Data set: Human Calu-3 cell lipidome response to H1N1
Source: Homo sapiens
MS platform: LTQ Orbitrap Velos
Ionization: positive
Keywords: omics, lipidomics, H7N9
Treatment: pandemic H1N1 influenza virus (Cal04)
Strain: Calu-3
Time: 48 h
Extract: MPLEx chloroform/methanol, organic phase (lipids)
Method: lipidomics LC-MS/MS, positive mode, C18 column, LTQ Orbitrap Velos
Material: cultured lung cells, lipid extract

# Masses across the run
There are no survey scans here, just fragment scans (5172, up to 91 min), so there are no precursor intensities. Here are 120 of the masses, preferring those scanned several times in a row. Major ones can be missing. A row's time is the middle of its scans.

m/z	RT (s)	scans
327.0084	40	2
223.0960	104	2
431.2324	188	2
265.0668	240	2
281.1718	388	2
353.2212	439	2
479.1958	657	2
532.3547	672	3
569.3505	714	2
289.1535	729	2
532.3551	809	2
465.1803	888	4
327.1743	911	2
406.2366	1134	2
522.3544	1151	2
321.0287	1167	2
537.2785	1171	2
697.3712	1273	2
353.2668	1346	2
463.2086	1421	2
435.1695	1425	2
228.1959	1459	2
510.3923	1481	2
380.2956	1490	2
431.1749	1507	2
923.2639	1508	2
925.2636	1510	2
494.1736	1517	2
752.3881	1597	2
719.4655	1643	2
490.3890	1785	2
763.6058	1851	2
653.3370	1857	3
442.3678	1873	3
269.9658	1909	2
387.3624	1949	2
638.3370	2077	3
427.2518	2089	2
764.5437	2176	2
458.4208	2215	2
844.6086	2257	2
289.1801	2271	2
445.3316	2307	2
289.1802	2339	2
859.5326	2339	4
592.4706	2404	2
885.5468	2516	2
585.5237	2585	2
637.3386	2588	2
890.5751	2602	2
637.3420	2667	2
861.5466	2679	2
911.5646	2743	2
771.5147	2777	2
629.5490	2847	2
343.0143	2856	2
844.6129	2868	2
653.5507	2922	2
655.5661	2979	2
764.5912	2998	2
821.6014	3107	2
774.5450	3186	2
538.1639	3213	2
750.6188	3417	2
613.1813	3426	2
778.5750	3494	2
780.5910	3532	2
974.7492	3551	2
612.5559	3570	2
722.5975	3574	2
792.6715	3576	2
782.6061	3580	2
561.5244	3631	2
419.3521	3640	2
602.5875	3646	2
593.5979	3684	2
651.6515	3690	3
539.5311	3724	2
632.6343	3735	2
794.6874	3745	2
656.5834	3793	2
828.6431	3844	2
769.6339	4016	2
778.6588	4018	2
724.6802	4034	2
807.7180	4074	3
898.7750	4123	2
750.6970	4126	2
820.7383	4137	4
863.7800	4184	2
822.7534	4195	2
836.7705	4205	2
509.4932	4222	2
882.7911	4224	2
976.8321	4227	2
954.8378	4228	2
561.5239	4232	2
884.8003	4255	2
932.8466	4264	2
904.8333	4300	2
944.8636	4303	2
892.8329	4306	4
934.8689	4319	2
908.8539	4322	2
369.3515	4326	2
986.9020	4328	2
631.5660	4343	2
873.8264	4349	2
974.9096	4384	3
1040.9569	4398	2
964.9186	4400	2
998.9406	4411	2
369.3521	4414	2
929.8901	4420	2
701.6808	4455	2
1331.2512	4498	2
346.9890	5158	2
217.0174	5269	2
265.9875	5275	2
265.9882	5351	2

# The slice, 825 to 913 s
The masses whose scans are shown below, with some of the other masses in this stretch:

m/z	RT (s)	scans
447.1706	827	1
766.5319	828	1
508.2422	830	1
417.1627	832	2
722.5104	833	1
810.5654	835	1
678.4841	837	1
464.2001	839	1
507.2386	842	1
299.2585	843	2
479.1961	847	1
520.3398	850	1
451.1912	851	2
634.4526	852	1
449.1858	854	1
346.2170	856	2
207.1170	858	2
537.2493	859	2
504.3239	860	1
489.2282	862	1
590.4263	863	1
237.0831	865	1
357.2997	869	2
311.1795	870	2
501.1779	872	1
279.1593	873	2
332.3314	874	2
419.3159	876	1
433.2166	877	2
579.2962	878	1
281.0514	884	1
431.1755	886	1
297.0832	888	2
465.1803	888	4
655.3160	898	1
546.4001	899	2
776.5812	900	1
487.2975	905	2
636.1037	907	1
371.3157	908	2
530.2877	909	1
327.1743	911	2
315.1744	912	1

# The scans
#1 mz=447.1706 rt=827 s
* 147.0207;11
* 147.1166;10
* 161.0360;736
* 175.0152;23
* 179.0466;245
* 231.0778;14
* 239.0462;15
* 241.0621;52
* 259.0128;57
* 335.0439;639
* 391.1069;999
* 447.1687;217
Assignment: Mass differences fit C4H8 to 391.1069. Formula candidates: C20H33O7P2+, score 0.14.

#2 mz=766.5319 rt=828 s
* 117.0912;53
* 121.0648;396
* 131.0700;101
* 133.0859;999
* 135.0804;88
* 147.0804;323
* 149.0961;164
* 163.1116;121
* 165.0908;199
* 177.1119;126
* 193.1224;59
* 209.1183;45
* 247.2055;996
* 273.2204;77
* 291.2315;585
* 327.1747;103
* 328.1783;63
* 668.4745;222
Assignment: The ion is C39H76NO13+. Estimated probability 0.97. Class: Phenol ethers.

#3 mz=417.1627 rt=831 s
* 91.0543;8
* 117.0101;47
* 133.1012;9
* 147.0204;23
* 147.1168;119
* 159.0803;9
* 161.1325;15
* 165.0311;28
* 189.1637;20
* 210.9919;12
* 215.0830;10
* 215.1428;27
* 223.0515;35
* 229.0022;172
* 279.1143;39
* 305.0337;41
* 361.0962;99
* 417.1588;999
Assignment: By mass alone: 161.1325 C12H17+, 147.1168 C11H15+, 133.1012 C10H13+.

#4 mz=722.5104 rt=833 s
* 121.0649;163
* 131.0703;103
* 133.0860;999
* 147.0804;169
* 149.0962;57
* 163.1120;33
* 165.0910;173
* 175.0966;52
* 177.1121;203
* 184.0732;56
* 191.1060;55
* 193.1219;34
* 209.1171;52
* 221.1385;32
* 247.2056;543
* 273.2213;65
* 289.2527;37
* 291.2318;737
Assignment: [M+NH4]+ of C37H68O12; a weak lead is CCCCCCCCCc1ccc(OCCOCCOCCOCCOCCOCCOCCOCCOCCOCCOCCO)cc1 or something close to it. Estimated probability 0.53. Class: Phenol ethers.
Ranked candidates for C37H68O12 [M+NH4]+: CCCCCCCCCc1ccc(OCCOCCOCCOCCOCCOCCOCCOCCOCCOCCOCCO)cc1, p=34%; CCCCCCC(C)(C)c1ccc(OCCOCCOCCOCCOCCOCCOCCOCCOCCOCCOCCO)cc1, p=5%; CCC(C)CCC(CC)c1ccc(OCCOCCOCCOCCOCCOCCOCCOCCOCCOCCOCCO)cc1, p=5%; CCCCCC(C)(CC)c1ccc(OCCOCCOCCOCCOCCOCCOCCOCCOCCOCCOCCO)cc1, p=4%; not listed, p=52%

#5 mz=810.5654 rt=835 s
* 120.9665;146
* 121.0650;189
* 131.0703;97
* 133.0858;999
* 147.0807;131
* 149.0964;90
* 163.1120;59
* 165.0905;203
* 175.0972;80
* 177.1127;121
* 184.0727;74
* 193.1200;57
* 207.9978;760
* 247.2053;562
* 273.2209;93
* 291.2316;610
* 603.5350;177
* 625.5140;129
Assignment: By mass alone: 163.1120 C11H15O+, 149.0964 C10H13O+, 131.0703 C6H11O3+, 121.0650 C8H9O+.

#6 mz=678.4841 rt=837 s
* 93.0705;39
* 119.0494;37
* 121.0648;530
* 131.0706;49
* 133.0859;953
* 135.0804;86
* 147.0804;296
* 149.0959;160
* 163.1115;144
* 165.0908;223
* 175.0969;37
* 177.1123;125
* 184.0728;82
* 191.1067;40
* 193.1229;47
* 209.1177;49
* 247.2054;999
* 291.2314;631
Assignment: [M+NH4]+ of C35H64O11; a weak lead is CCCCCCCCCc1ccc(OCCOCCOCCOCCOCCOCCOCCOCCOCCOCCO)cc1 or something close to it. Estimated probability 0.52. Class: Phenol ethers.
Ranked candidates for C35H64O11 [M+NH4]+: CCCCCCCCCc1ccc(OCCOCCOCCOCCOCCOCCOCCOCCOCCOCCO)cc1, p=27%; CC(C)CC(C)CC(C)c1ccc(OCCOCCOCCOCCOCCOCCOCCOCCOCCOCCO)cc1, p=6%; CCC(C)CCC(CC)c1ccc(OCCOCCOCCOCCOCCOCCOCCOCCOCCOCCO)cc1, p=6%; CCCCCCC(C)(C)c1ccc(OCCOCCOCCOCCOCCOCCOCCOCCOCCOCCO)cc1, p=4%; CC(C)CCCCCCc1ccc(OCCOCCOCCOCCOCCOCCOCCOCCOCCOCCO)cc1, p=3%; not listed, p=54%

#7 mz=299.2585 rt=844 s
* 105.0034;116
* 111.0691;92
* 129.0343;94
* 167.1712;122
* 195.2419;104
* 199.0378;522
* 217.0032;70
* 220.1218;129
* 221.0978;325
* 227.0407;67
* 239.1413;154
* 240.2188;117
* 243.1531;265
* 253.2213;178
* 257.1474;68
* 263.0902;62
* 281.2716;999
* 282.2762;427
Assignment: Tentative composition C18H35O3+. This scan alone may not settle the call. Some main peaks are unassigned, so the spectrum may be mixed.

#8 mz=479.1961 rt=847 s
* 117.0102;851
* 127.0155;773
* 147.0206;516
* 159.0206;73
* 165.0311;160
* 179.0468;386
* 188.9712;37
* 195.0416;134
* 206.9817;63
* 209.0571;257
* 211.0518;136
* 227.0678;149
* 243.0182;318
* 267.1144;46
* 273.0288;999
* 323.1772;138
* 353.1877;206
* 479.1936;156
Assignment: Ion C21H37O8P2+, likely [M+H]+ of C21H36O8P2; structure open. Estimated probability 0.81.
Ranked candidates for C21H36O8P2 [M+H]+: COP(=O)(OC)OCC1(CO)COP(Oc2ccc(C(C)(C)C)cc2C(C)(C)C)OC1 (in silico), p=13%; not listed, p=87%

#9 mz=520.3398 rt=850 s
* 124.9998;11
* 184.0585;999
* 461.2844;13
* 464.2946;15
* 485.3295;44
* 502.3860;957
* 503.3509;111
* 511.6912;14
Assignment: Tentative composition C26H51NO7P+. This scan alone may not settle the call. Some main peaks are unassigned, so the spectrum may be mixed.

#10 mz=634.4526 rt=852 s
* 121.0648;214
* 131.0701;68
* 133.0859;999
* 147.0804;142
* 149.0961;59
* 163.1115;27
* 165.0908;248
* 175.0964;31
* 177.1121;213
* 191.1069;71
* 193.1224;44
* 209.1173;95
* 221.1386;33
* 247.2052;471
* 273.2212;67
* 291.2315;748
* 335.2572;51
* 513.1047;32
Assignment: Tentatively Nonoxynol-9, CCCCCCCCCc1ccc(OCCOCCOCCOCCOCCOCCOCCOCCOCCO)cc1 (C33H60O10, [M+NH4]+). Estimated probability 0.52.
Ranked candidates for C33H60O10 [M+NH4]+: Nonoxynol-9, CCCCCCCCCc1ccc(OCCOCCOCCOCCOCCOCCOCCOCCOCCO)cc1, p=52%; CCC(C)CCC(CC)c1ccc(OCCOCCOCCOCCOCCOCCOCCOCCOCCO)cc1, p=7%; CCC(C)CC(C)(CC)c1ccc(OCCOCCOCCOCCOCCOCCOCCOCCOCCO)cc1, p=6%; CCCCCCC(C)(C)c1ccc(OCCOCCOCCOCCOCCOCCOCCOCCOCCO)cc1, p=5%; not listed, p=30%

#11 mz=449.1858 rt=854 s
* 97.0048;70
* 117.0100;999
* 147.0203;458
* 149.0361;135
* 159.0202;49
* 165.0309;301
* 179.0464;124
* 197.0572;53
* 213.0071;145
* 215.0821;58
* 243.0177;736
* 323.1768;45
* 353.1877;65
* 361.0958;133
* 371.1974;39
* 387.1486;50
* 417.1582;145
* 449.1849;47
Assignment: Mass differences fit CH4O to 417.1582. Tentative composition C20H35O7P2+. Estimated probability 0.58.

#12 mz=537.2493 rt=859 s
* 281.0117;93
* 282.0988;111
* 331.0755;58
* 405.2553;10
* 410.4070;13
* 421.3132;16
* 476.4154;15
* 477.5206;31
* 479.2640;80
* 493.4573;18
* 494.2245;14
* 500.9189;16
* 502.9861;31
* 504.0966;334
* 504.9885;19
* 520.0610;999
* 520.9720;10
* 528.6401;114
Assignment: Likely siloxane background ion. This scan alone may not settle the call. Estimated probability 0.93.

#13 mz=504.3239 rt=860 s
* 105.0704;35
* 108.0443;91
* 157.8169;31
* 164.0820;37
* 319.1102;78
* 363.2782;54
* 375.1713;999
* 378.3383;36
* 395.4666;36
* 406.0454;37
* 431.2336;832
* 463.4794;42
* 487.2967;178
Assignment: Mass differences fit NH3 to 487.2967. Tentative composition C29H47NO4P+. Estimated probability 0.59.
Ranked candidates for C29H43O4P [M+NH4]+: CC(C)(C)c1cc2c(c(C(C)(C)C)c1)OP(=O)(O)Oc1c(cc(C(C)(C)C)cc1C(C)(C)C)C2, p=37%; not listed, p=63%

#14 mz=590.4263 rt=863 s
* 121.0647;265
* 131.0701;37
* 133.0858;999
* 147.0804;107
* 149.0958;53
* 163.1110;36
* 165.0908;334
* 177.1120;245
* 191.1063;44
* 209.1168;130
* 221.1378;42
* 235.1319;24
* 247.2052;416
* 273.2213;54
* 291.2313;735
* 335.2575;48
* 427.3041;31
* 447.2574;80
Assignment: [M+NH4]+ of C31H56O9; a weak lead is CCCCCCCCCc1ccc(OCCOCCOCCOCCOCCOCCOCCOCCO)cc1 or something close to it. Estimated probability 0.52.
Ranked candidates for C31H56O9 [M+NH4]+: CCCCCCCCCc1ccc(OCCOCCOCCOCCOCCOCCOCCOCCO)cc1, p=32%; CCCCCCC(C)(C)c1ccc(OCCOCCOCCOCCOCCOCCOCCOCCO)cc1, p=6%; CCC(C)CCC(CC)c1ccc(OCCOCCOCCOCCOCCOCCOCCOCCO)cc1, p=4%; CCCCC(CCCC)c1ccc(OCCOCCOCCOCCOCCOCCOCCOCCO)cc1, p=4%; CCCCCC(C)(CC)c1ccc(OCCOCCOCCOCCOCCOCCOCCOCCO)cc1, p=3%; not listed, p=51%

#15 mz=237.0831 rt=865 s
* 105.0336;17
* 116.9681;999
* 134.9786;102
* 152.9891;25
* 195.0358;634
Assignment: Likely inorganic or metal-containing ion. Estimated probability 0.93.

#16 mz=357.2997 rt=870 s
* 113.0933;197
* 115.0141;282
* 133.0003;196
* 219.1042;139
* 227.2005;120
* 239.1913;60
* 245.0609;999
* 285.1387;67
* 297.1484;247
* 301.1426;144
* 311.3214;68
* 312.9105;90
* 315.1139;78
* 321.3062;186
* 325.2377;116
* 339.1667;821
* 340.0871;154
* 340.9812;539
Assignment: The ion is C21H41O4+. This scan alone may not settle the call. Some main peaks are unassigned, so the spectrum may be mixed.

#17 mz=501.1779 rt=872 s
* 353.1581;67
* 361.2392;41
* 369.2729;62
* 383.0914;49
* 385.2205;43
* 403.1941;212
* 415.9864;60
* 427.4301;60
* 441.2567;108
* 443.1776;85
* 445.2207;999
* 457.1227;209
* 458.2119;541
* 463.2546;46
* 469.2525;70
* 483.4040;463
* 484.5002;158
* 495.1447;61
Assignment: Tentative composition C21H36NaO8P2+. Another ion of the same compound would help confirm this.

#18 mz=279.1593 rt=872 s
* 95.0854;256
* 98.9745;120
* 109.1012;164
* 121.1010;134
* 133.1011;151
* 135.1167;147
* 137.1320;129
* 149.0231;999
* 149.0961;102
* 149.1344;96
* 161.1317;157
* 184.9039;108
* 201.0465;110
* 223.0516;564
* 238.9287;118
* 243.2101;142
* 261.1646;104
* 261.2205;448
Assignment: Mass differences fit C6H10O4 to 133.1011. [M+H]+ of C16H22O4; a weak lead is Dibutyl phthalate, CCCCOC(=O)c1ccccc1C(=O)OCCCC or something close to it. Estimated probability 0.55.
Ranked candidates for C16H22O4 [M+H]+: Dibutyl phthalate, CCCCOC(=O)c1ccccc1C(=O)OCCCC, p=9%; Octyl hydrogen phthalate, CCCCCCCCOC(=O)c1ccccc1C(=O)O, p=3%; not listed, p=88%

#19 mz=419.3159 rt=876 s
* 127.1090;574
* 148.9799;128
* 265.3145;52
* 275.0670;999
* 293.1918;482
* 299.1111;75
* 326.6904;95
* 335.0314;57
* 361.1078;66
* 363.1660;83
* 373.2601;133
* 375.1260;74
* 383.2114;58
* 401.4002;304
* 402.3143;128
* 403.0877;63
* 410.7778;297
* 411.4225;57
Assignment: Tentative composition C26H43O4+. Some main peaks are unassigned, so the spectrum may be mixed.

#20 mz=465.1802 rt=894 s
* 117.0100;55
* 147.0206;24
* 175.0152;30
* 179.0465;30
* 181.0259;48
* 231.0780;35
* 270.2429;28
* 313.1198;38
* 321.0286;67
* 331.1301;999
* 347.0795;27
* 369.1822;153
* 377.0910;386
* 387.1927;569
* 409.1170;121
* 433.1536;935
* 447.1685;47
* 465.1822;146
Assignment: Mass differences fit CH4O to 433.1536, C4H8 to 409.1170. Formula candidates: C20H35O8P2+, score 0.60. Top candidate: [M+H]+ of C20H34O8P2.

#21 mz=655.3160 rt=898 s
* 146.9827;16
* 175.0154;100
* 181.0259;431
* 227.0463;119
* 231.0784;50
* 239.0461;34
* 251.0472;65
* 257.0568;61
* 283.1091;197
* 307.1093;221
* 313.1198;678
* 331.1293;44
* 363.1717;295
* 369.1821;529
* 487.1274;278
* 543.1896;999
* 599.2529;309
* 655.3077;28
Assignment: Mass differences fit C4H8 to 599.2529. Formula candidates: C40H44N2NaO5+, score 0.20.

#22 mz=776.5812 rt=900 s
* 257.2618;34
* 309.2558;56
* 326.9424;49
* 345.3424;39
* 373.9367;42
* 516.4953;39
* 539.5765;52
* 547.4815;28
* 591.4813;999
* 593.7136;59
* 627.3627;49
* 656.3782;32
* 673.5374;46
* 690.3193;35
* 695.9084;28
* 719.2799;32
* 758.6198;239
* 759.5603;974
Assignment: Tentative composition C42H83NO9P+. This scan alone may not settle the call.

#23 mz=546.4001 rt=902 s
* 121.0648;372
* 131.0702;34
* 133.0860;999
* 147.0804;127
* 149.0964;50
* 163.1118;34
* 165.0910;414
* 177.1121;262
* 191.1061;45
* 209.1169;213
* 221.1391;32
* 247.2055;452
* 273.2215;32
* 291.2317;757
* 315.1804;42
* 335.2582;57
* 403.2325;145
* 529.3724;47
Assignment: [M+NH4]+ of C29H52O8; a weak lead is CCCCCCCCCc1ccc(OCCOCCOCCOCCOCCOCCOCCO)cc1 or something close to it. Estimated probability 0.51.
Ranked candidates for C29H52O8 [M+NH4]+: CCCCCCCCCc1ccc(OCCOCCOCCOCCOCCOCCOCCO)cc1, p=18%; CCCCCCC(C)(C)c1ccc(OCCOCCOCCOCCOCCOCCOCCO)cc1, p=17%; not listed, p=65%

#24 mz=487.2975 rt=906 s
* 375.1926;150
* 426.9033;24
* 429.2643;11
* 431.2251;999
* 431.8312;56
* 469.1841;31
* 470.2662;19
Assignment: The ion is C29H44O4P+. This scan alone may not settle the call. Some main peaks are unassigned, so the spectrum may be mixed.

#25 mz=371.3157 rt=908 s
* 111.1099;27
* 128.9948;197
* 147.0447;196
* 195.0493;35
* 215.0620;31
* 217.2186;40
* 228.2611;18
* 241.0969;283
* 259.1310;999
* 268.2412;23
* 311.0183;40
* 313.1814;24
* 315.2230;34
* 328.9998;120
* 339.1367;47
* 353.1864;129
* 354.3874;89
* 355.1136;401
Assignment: The ion is C22H43O4+. This scan alone may not settle the call. Some main peaks are unassigned, so the spectrum may be mixed.

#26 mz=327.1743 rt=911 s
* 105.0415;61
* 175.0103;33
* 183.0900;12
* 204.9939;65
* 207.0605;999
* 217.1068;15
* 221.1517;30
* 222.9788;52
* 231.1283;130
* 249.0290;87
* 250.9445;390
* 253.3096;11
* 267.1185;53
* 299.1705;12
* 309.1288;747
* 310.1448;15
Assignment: Tentative composition C24H23O+. This scan alone may not settle the call. Some main peaks are unassigned, so the spectrum may be mixed.

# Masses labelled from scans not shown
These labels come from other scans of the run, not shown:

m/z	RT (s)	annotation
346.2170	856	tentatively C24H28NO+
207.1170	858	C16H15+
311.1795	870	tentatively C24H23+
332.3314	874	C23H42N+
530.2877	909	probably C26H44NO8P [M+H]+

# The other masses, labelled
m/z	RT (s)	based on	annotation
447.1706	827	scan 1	unknown
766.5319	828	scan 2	C39H76NO13+
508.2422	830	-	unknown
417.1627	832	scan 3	unknown
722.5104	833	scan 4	tentatively CCCCCCCCCc1ccc(OCCOCCOCCOCCOCCOCCOCCOCCOCCOCCOCCO)cc1 or an isomer, C37H68O12 [M+NH4]+, usually a lab contaminant
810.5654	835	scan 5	unknown
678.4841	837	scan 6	tentatively CCCCCCCCCc1ccc(OCCOCCOCCOCCOCCOCCOCCOCCOCCOCCO)cc1 or an isomer, C35H64O11 [M+NH4]+, usually a lab contaminant
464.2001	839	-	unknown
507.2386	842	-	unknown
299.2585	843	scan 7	tentatively C18H35O3+ (the spectrum may be mixed)
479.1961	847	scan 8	probably C21H36O8P2 [M+H]+
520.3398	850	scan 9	tentatively C26H51NO7P+ (the spectrum may be mixed)
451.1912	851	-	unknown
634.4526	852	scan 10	tentatively Nonoxynol-9, C33H60O10 [M+NH4]+, usually a lab contaminant
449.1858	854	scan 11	tentatively C20H35O7P2+
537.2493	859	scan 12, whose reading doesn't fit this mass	unknown
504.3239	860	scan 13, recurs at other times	tentatively C29H47NO4P+ (perhaps background, or a peak's tail)
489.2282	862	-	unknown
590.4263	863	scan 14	tentatively CCCCCCCCCc1ccc(OCCOCCOCCOCCOCCOCCOCCOCCO)cc1 or an isomer, C31H56O9 [M+NH4]+, usually a lab contaminant
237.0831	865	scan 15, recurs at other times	probably an inorganic or metal-containing ion (perhaps background, or a peak's tail)
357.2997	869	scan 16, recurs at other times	probably C21H41O4+ (the spectrum may be mixed) (perhaps background, or a peak's tail)
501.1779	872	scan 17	tentatively C21H36NaO8P2+
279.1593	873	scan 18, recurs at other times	tentatively Dibutyl phthalate or an isomer, C16H22O4 [M+H]+, usually a lab contaminant (perhaps background, or a peak's tail)
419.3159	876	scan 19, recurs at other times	tentatively C26H43O4+ (the spectrum may be mixed) (perhaps background, or a peak's tail)
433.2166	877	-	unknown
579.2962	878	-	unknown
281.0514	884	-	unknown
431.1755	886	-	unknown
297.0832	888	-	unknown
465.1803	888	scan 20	unknown
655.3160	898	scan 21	unknown
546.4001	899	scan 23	tentatively CCCCCCCCCc1ccc(OCCOCCOCCOCCOCCOCCOCCO)cc1 or an isomer, C29H52O8 [M+NH4]+, usually a lab contaminant
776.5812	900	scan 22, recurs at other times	tentatively C42H83NO9P+ (perhaps background, or a peak's tail)
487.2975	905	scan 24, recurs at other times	probably C29H44O4P+ (the spectrum may be mixed) (perhaps background, or a peak's tail)
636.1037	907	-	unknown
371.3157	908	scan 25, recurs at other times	probably C22H43O4+ (the spectrum may be mixed) (perhaps background, or a peak's tail)
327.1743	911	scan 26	tentatively C24H23O+ (the spectrum may be mixed)
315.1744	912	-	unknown